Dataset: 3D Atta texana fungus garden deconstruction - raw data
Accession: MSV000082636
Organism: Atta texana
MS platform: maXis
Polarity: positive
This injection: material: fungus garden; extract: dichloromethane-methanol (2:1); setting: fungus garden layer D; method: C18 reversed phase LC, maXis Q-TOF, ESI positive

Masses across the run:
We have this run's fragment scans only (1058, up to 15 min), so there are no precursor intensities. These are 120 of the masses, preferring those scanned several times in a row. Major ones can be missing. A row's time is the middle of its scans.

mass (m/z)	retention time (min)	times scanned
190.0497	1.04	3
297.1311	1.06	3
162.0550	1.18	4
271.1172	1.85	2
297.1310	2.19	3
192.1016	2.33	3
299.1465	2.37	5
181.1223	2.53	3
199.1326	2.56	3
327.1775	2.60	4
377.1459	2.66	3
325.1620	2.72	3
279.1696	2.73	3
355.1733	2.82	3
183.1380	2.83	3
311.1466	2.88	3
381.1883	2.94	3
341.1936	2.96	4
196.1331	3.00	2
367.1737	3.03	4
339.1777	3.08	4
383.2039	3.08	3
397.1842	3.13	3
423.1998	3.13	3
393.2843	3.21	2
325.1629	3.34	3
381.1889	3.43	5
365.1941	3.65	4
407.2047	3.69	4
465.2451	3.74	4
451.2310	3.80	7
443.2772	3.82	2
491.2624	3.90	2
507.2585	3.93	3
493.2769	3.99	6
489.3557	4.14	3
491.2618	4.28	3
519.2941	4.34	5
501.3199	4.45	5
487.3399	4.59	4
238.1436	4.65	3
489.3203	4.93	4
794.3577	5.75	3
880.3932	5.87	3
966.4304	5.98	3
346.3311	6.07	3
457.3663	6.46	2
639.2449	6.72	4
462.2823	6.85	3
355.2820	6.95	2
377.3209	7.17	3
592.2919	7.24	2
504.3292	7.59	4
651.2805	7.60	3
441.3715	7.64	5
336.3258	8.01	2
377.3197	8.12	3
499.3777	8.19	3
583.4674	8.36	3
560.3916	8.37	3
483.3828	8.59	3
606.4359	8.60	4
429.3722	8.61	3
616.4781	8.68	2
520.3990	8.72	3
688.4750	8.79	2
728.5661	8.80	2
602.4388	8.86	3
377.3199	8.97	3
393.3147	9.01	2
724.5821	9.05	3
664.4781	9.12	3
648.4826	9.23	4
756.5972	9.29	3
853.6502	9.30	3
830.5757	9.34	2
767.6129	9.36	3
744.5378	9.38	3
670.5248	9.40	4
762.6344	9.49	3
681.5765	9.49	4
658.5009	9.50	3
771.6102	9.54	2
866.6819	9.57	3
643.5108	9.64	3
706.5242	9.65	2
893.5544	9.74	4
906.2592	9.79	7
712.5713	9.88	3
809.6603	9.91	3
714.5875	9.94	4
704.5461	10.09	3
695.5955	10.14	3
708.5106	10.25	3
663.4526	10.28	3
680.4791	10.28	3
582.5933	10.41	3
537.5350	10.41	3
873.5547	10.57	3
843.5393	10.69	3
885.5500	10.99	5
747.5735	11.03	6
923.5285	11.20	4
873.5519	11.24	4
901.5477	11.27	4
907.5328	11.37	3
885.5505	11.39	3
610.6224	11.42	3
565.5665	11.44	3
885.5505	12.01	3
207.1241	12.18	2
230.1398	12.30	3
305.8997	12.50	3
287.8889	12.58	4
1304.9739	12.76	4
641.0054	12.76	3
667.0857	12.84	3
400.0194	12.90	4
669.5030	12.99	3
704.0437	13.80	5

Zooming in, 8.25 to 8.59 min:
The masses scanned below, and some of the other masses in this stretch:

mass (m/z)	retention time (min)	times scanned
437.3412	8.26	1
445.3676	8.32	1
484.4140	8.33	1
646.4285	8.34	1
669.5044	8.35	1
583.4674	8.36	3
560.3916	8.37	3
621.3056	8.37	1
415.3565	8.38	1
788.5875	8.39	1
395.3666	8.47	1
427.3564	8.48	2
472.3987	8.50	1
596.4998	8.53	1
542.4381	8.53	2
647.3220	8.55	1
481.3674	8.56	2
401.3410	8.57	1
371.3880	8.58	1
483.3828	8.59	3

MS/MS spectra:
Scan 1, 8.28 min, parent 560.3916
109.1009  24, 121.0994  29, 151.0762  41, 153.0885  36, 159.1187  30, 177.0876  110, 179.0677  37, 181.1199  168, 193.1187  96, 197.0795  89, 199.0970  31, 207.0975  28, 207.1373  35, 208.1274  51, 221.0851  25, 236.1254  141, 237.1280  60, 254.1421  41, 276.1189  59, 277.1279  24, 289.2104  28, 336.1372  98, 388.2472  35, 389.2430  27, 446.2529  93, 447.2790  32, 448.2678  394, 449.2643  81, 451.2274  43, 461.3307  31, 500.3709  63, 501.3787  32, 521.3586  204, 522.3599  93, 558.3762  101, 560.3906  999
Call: C31H55NNaO6+; most likely C31H55NO6 as [M+Na]+. No structure assigned. A better scan would help confirm this. (p = 0.77).
Peak assignments:
  109.1009 C8H13+
  151.0762 C9H11O2+
  153.0885 C7H14NaO2+
  177.0876 C9H14NaO2+
  179.0677 C8H12NaO3+
  181.1199 C9H18NaO2+
  199.0970 C10H15O4+
  207.1373 C13H19O2+
  236.1254 C11H19NNaO3+
  388.2472 C21H35NNaO4+ (loss of C10H20O2)
  446.2529 C23H37NNaO6+ (loss of C8H18)
  448.2678 C23H39NNaO6+ (loss of C8H16)
  500.3709 C29H51NNaO4+ (loss of C2H4O2)
  560.3906 C31H55NNaO6+ (precursor)

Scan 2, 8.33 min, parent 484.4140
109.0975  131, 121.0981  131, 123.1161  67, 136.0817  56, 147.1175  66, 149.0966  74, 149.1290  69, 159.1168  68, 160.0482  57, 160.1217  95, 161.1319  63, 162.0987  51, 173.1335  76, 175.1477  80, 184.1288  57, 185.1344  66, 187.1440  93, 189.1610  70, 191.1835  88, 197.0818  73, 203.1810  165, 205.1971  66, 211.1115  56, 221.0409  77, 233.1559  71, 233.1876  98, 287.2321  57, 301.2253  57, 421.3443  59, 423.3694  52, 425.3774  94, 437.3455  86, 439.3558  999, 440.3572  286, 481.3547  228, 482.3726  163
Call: Ion formula probably C32H54NO2+.

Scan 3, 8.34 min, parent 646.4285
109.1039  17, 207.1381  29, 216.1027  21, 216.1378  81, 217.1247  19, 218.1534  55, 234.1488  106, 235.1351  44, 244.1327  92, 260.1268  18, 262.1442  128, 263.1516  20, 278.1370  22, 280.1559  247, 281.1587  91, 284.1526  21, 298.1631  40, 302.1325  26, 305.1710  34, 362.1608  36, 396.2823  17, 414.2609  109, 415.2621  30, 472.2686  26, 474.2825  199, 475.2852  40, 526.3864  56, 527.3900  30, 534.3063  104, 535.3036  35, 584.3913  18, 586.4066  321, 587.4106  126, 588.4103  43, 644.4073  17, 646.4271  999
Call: Ion formula probably C35H61NNaO8+. (p = 0.69).
Peak assignments:
  207.1381 C13H19O2+
  216.1027 C13H14NO2+
  216.1378 C14H18NO+
  218.1534 C14H20NO+
  234.1488 C14H20NO2+
  235.1351 C17H17N+•
  244.1327 C15H18NO2+
  262.1442 C15H20NO3+
  305.1710 C16H26NaO4+
  414.2609 C23H37NNaO4+
  472.2686 C25H39NNaO6+ (loss of C10H22O2)
  474.2825 C25H41NNaO6+ (loss of C10H20O2)
  527.3900 C28H56NaO7+ (loss of C7H5NO)
  586.4066 C33H57NNaO6+ (loss of C2H4O2)
  646.4271 C35H61NNaO8+ (precursor)

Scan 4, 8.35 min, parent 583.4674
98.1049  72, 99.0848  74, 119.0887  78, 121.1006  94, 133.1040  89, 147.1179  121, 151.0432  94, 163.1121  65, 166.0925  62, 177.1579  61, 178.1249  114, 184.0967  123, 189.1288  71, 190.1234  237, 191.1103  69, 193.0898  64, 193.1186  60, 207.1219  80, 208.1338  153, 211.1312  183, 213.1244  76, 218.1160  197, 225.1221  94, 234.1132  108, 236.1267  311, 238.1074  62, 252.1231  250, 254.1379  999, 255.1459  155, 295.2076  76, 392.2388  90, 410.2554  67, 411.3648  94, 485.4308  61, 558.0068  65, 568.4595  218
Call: By mass alone: 163.1121 C11H15O+, 121.1006 C9H13+.

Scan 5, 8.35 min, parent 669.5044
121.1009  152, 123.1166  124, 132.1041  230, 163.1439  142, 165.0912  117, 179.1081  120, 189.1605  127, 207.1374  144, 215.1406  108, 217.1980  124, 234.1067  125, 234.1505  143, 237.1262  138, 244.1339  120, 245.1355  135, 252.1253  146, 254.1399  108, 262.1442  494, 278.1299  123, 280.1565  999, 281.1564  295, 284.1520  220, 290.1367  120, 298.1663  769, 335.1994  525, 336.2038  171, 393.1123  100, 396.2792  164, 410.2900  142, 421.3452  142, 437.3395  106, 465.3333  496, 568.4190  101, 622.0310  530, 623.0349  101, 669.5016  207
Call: By mass alone: 163.1439 C7H19N2O2+, 123.1166 C9H15+, 121.1009 C9H13+.

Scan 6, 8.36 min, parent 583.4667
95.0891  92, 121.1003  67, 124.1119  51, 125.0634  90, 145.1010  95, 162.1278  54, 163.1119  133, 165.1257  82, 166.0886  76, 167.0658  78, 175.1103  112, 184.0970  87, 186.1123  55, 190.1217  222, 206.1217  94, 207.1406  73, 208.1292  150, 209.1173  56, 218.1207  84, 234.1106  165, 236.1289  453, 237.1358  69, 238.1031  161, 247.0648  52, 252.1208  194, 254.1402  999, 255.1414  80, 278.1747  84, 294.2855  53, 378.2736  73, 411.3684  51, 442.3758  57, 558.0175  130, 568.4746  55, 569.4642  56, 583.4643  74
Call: By mass alone: 163.1119 C11H15O+, 162.1278 C11H16N+, 145.1010 C11H13+, 124.1119 C8H14N+, 121.1003 C9H13+.

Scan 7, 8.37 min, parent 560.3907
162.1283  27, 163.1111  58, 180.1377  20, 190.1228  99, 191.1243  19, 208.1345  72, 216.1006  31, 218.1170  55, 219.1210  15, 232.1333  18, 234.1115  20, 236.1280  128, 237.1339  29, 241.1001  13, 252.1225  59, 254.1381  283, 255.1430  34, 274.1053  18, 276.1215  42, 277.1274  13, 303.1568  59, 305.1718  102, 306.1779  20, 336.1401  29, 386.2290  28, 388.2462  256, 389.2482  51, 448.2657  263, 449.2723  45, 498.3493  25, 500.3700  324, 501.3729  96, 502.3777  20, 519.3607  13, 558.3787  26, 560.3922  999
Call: C31H55NNaO6+; most likely C31H55NO6 as [M+Na]+. No structure assigned. (p = 0.84).
Peak assignments:
  162.1283 C11H16N+
  163.1111 C11H15O+
  180.1377 C11H18NO+
  190.1228 C12H16NO+
  216.1006 C13H14NO2+
  218.1170 C13H16NO2+
  232.1333 C14H18NO2+
  234.1115 C13H16NO3+
  236.1280 C13H18NO3+
  252.1225 C13H18NO4+
  254.1381 C13H20NO4+
  274.1053 C13H17NNaO4+
  303.1568 C16H24NaO4+
  305.1718 C16H26NaO4+
  336.1401 C15H23NNaO6+
  386.2290 C21H33NNaO4+ (loss of C10H22O2)
  388.2462 C21H35NNaO4+ (loss of C10H20O2)
  448.2657 C23H39NNaO6+ (loss of C8H16)
  449.2723 C23H40NNaO6+•
  500.3700 C29H51NNaO4+ (loss of C2H4O2)
  560.3922 C31H55NNaO6+ (precursor)

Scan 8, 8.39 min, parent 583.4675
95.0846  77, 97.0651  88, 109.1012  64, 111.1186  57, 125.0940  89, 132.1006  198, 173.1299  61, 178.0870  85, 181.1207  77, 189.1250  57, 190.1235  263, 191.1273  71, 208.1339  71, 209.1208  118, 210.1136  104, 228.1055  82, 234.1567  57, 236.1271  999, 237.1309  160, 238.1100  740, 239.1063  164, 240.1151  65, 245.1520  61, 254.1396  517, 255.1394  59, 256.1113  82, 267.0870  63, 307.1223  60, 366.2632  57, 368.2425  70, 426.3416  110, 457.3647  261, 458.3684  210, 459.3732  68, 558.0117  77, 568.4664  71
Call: By mass alone: 109.1012 C8H13+, 97.0651 C6H9O+, 95.0846 C7H11+.

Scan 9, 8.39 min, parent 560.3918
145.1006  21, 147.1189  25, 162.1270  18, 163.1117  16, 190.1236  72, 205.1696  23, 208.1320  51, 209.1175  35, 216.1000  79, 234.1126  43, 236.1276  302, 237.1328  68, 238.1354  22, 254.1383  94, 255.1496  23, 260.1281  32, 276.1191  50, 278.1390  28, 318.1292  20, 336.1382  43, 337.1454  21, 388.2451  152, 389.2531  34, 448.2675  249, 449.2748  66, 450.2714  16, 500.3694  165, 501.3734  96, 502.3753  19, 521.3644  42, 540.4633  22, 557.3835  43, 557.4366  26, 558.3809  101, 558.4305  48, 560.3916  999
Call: C31H55NNaO6+; most likely C31H55NO6 as [M+Na]+. No structure assigned. (p = 0.79).
Peak assignments:
  145.1006 C11H13+
  162.1270 C11H16N+
  163.1117 C11H15O+
  208.1320 C12H18NO2+
  209.1175 C12H17O3+
  216.1000 C11H15NNaO2+
  234.1126 C13H16NO3+
  236.1276 C13H18NO3+
  254.1383 C13H20NO4+
  260.1281 C15H18NO3+
  276.1191 C13H19NNaO4+
  278.1390 C15H20NO4+
  388.2451 C21H35NNaO4+ (loss of C10H20O2)
  389.2531 C21H36NNaO4+•
  448.2675 C23H39NNaO6+ (loss of C8H16)
  449.2748 C23H40NNaO6+•
  500.3694 C29H51NNaO4+ (loss of C2H4O2)
  560.3916 C31H55NNaO6+ (precursor)

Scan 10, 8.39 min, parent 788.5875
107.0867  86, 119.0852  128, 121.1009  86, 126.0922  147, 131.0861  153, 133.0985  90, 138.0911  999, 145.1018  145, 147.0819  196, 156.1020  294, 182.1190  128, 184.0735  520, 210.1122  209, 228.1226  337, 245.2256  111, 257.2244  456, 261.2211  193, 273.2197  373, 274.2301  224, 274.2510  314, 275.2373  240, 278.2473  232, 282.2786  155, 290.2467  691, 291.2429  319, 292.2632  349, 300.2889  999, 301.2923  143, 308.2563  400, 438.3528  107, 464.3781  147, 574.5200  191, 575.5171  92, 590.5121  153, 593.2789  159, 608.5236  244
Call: Losses from the precursor: C6H12O6 to 608.5236. By mass alone: 156.1020 C8H14NO2+, 145.1018 C11H13+, 131.0861 C10H11+, 121.1009 C9H13+, 119.0852 C9H11+.

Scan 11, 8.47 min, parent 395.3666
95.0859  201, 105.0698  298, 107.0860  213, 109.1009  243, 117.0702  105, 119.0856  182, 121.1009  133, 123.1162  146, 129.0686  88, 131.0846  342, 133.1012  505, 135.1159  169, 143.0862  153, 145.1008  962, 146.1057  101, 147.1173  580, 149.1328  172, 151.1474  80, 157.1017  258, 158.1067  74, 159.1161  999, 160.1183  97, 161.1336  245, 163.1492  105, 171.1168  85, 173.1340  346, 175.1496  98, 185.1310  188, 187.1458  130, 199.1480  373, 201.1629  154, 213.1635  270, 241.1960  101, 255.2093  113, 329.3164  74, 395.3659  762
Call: Ion formula probably C29H47+. (p = 0.88). Class: Steroids and steroid derivatives.
Candidates, with the chance of each:
  Ikshusterol, CCC(CCC(C)C1CCC2C3C(O)C=C4CC(O)CCC4(C)C3CCC12C)C(C)C as [M+H-2H2O]+, p=19%
  Stigmast-4-ene-3,6-diol, CCC(CCC(C)C1CCC2C3CC(O)C4=CC(O)CCC4(C)C3CCC12C)C(C)C as [M+H-2H2O]+, p=4%
  CCC(CCC(C)C1CCC2C3C=CC4=CC=CCC4(C)C3CCC12C)C(C)C as [M+H]+, p=4%
  something else, p=73%
Peak assignments:
  95.0859 C7H11+
  105.0698 C8H9+
  107.0860 C8H11+
  109.1009 C8H13+
  117.0702 C9H9+
  119.0856 C9H11+
  121.1009 C9H13+
  123.1162 C9H15+
  131.0846 C10H11+
  133.1012 C10H13+
  135.1159 C10H15+
  143.0862 C11H11+
  145.1008 C11H13+
  147.1173 C11H15+
  149.1328 C11H17+
  151.1474 C11H19+
  157.1017 C12H13+
  159.1161 C12H15+
  171.1168 C13H15+
  199.1480 C15H19+ (loss of C14H28)
  201.1629 C15H21+ (loss of C14H26)
  213.1635 C16H21+ (loss of C13H26)
  241.1960 C18H25+ (loss of C11H22)
  255.2093 C19H27+ (loss of C10H20)
  395.3659 C29H47+ (precursor)

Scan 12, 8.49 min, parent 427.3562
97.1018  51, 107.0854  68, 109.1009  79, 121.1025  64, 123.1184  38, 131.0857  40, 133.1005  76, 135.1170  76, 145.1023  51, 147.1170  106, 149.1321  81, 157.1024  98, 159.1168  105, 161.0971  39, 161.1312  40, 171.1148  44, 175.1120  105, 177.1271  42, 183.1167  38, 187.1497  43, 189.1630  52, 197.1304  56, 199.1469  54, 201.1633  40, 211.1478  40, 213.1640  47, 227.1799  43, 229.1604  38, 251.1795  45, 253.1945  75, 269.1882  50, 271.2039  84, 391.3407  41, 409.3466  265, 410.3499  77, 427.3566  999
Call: C29H47O2+; most likely C29H46O2 as [M+H]+. No structure assigned. (p = 0.79). Class: Steroids and steroid derivatives.
Peak assignments:
  97.1018 C7H13+
  107.0854 C8H11+
  109.1009 C8H13+
  131.0857 C10H11+
  133.1005 C10H13+
  135.1170 C10H15+
  147.1170 C11H15+
  149.1321 C11H17+
  159.1168 C12H15+
  175.1120 C12H15O+
  177.1271 C12H17O+
  183.1167 C14H15+
  189.1630 C14H21+
  199.1469 C15H19+
  201.1633 C15H21+
  211.1478 C16H19+
  213.1640 C16H21+
  227.1799 C17H23+
  253.1945 C19H25+ (loss of C10H22O2)
  409.3466 C29H45O+ (loss of H2O)
  427.3566 C29H47O2+ (precursor)

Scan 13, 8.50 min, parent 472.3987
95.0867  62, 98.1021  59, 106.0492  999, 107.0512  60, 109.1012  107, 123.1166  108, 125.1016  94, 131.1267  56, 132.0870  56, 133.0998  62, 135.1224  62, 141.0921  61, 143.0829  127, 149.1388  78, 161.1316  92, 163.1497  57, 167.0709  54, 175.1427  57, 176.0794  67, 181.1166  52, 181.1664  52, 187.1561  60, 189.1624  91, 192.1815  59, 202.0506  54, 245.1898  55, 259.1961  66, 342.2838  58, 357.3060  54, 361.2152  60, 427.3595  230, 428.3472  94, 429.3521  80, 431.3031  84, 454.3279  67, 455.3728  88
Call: Ion formula probably C27H54NO5+. (p = 0.83).
Candidates, with the chance of each:
  CCC(O)CCC(C)(C)C1CC(O)C2(C)C(C(C)CCC(=O)OC)CCC2C1C(O)CC as [M+NH4]+, p=4%
  CC(C)(CO)CCCCC1CCC(CCCC2CCC(CCCCC(C)(C)C(=O)O)O2)O1 as [M+NH4]+, p=4%
  CCCCCCCCCCCCCCCCCCCCCCC(O)C(=O)NC(CO)C(=O)O as [M+H]+ (in silico), p=3%
  something else, p=89%
Peak assignments:
  106.0492 C3H8NO3+
  109.1012 C8H13+
  123.1166 C9H15+
  161.1316 C12H17+
  167.0709 C9H11O3+
  245.1898 C17H25O+
  455.3728 C27H51O5+ (loss of NH3)

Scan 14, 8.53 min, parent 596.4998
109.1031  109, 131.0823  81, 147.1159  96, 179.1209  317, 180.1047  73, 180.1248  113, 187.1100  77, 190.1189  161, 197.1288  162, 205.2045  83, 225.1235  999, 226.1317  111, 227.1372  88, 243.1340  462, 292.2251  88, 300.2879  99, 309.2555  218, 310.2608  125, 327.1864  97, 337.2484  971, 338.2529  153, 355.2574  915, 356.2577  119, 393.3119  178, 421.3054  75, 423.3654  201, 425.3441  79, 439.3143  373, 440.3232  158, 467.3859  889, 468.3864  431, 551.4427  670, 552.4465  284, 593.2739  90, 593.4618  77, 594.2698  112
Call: Losses from the precursor: C2H7N to 551.4427. By mass alone: 147.1159 C11H15+.

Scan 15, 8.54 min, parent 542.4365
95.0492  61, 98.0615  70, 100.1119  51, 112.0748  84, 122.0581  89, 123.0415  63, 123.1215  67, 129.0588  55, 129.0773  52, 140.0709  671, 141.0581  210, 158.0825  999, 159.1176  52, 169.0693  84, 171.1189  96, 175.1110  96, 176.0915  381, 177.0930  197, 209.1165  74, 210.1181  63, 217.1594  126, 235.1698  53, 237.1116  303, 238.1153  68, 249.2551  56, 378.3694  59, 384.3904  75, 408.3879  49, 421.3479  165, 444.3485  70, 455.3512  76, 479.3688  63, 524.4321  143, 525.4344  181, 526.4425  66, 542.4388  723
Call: By mass alone: 140.0709 C7H10NO2+, 100.1119 C6H14N+, 95.0492 C6H7O+.

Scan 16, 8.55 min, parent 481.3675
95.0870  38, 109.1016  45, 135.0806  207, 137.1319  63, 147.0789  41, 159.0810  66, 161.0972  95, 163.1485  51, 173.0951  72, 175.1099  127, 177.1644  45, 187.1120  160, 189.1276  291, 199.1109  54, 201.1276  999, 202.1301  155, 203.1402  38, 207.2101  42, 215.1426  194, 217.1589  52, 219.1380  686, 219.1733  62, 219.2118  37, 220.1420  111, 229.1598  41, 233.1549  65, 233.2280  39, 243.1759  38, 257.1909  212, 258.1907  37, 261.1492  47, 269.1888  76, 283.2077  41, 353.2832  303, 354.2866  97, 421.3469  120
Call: Ion formula probably C32H49O3+. (p = 0.82).
Peak assignments:
  109.1016 C8H13+
  135.0806 C9H11O+
  137.1319 C10H17+
  159.0810 C11H11O+
  163.1485 C12H19+
  173.0951 C12H13O+
  177.1644 C13H21+
  187.1120 C13H15O+
  189.1276 C13H17O+
  199.1109 C14H15O+
  201.1276 C14H17O+
  207.2101 C15H27+
  215.1426 C15H19O+
  217.1589 C15H21O+
  219.1380 C14H19O2+
  219.1733 C15H23O+
  257.1909 C18H25O+
  261.1492 C16H21O3+
  269.1888 C19H25O+
  353.2832 C25H37O+ (loss of C7H12O2)
  421.3469 C30H45O+ (loss of C2H4O2)

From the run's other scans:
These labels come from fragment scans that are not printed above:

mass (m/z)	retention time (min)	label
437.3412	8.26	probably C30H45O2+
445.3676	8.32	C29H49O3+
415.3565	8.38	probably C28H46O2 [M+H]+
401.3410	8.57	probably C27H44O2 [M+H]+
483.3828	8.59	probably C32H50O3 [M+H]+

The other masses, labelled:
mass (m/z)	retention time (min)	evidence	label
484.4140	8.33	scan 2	tentatively C32H54NO2+
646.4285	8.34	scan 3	tentatively C35H61NNaO8+
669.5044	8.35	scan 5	no label
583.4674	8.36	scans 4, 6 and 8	no label
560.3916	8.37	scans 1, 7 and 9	probably C31H55NO6 [M+Na]+
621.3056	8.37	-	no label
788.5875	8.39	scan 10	no label
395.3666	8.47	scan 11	tentatively C29H47+
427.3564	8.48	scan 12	probably C29H46O2 [M+H]+
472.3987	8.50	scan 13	tentatively C27H54NO5+
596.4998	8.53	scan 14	no label
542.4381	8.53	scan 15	no label
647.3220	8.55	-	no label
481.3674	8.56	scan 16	tentatively C32H49O3+
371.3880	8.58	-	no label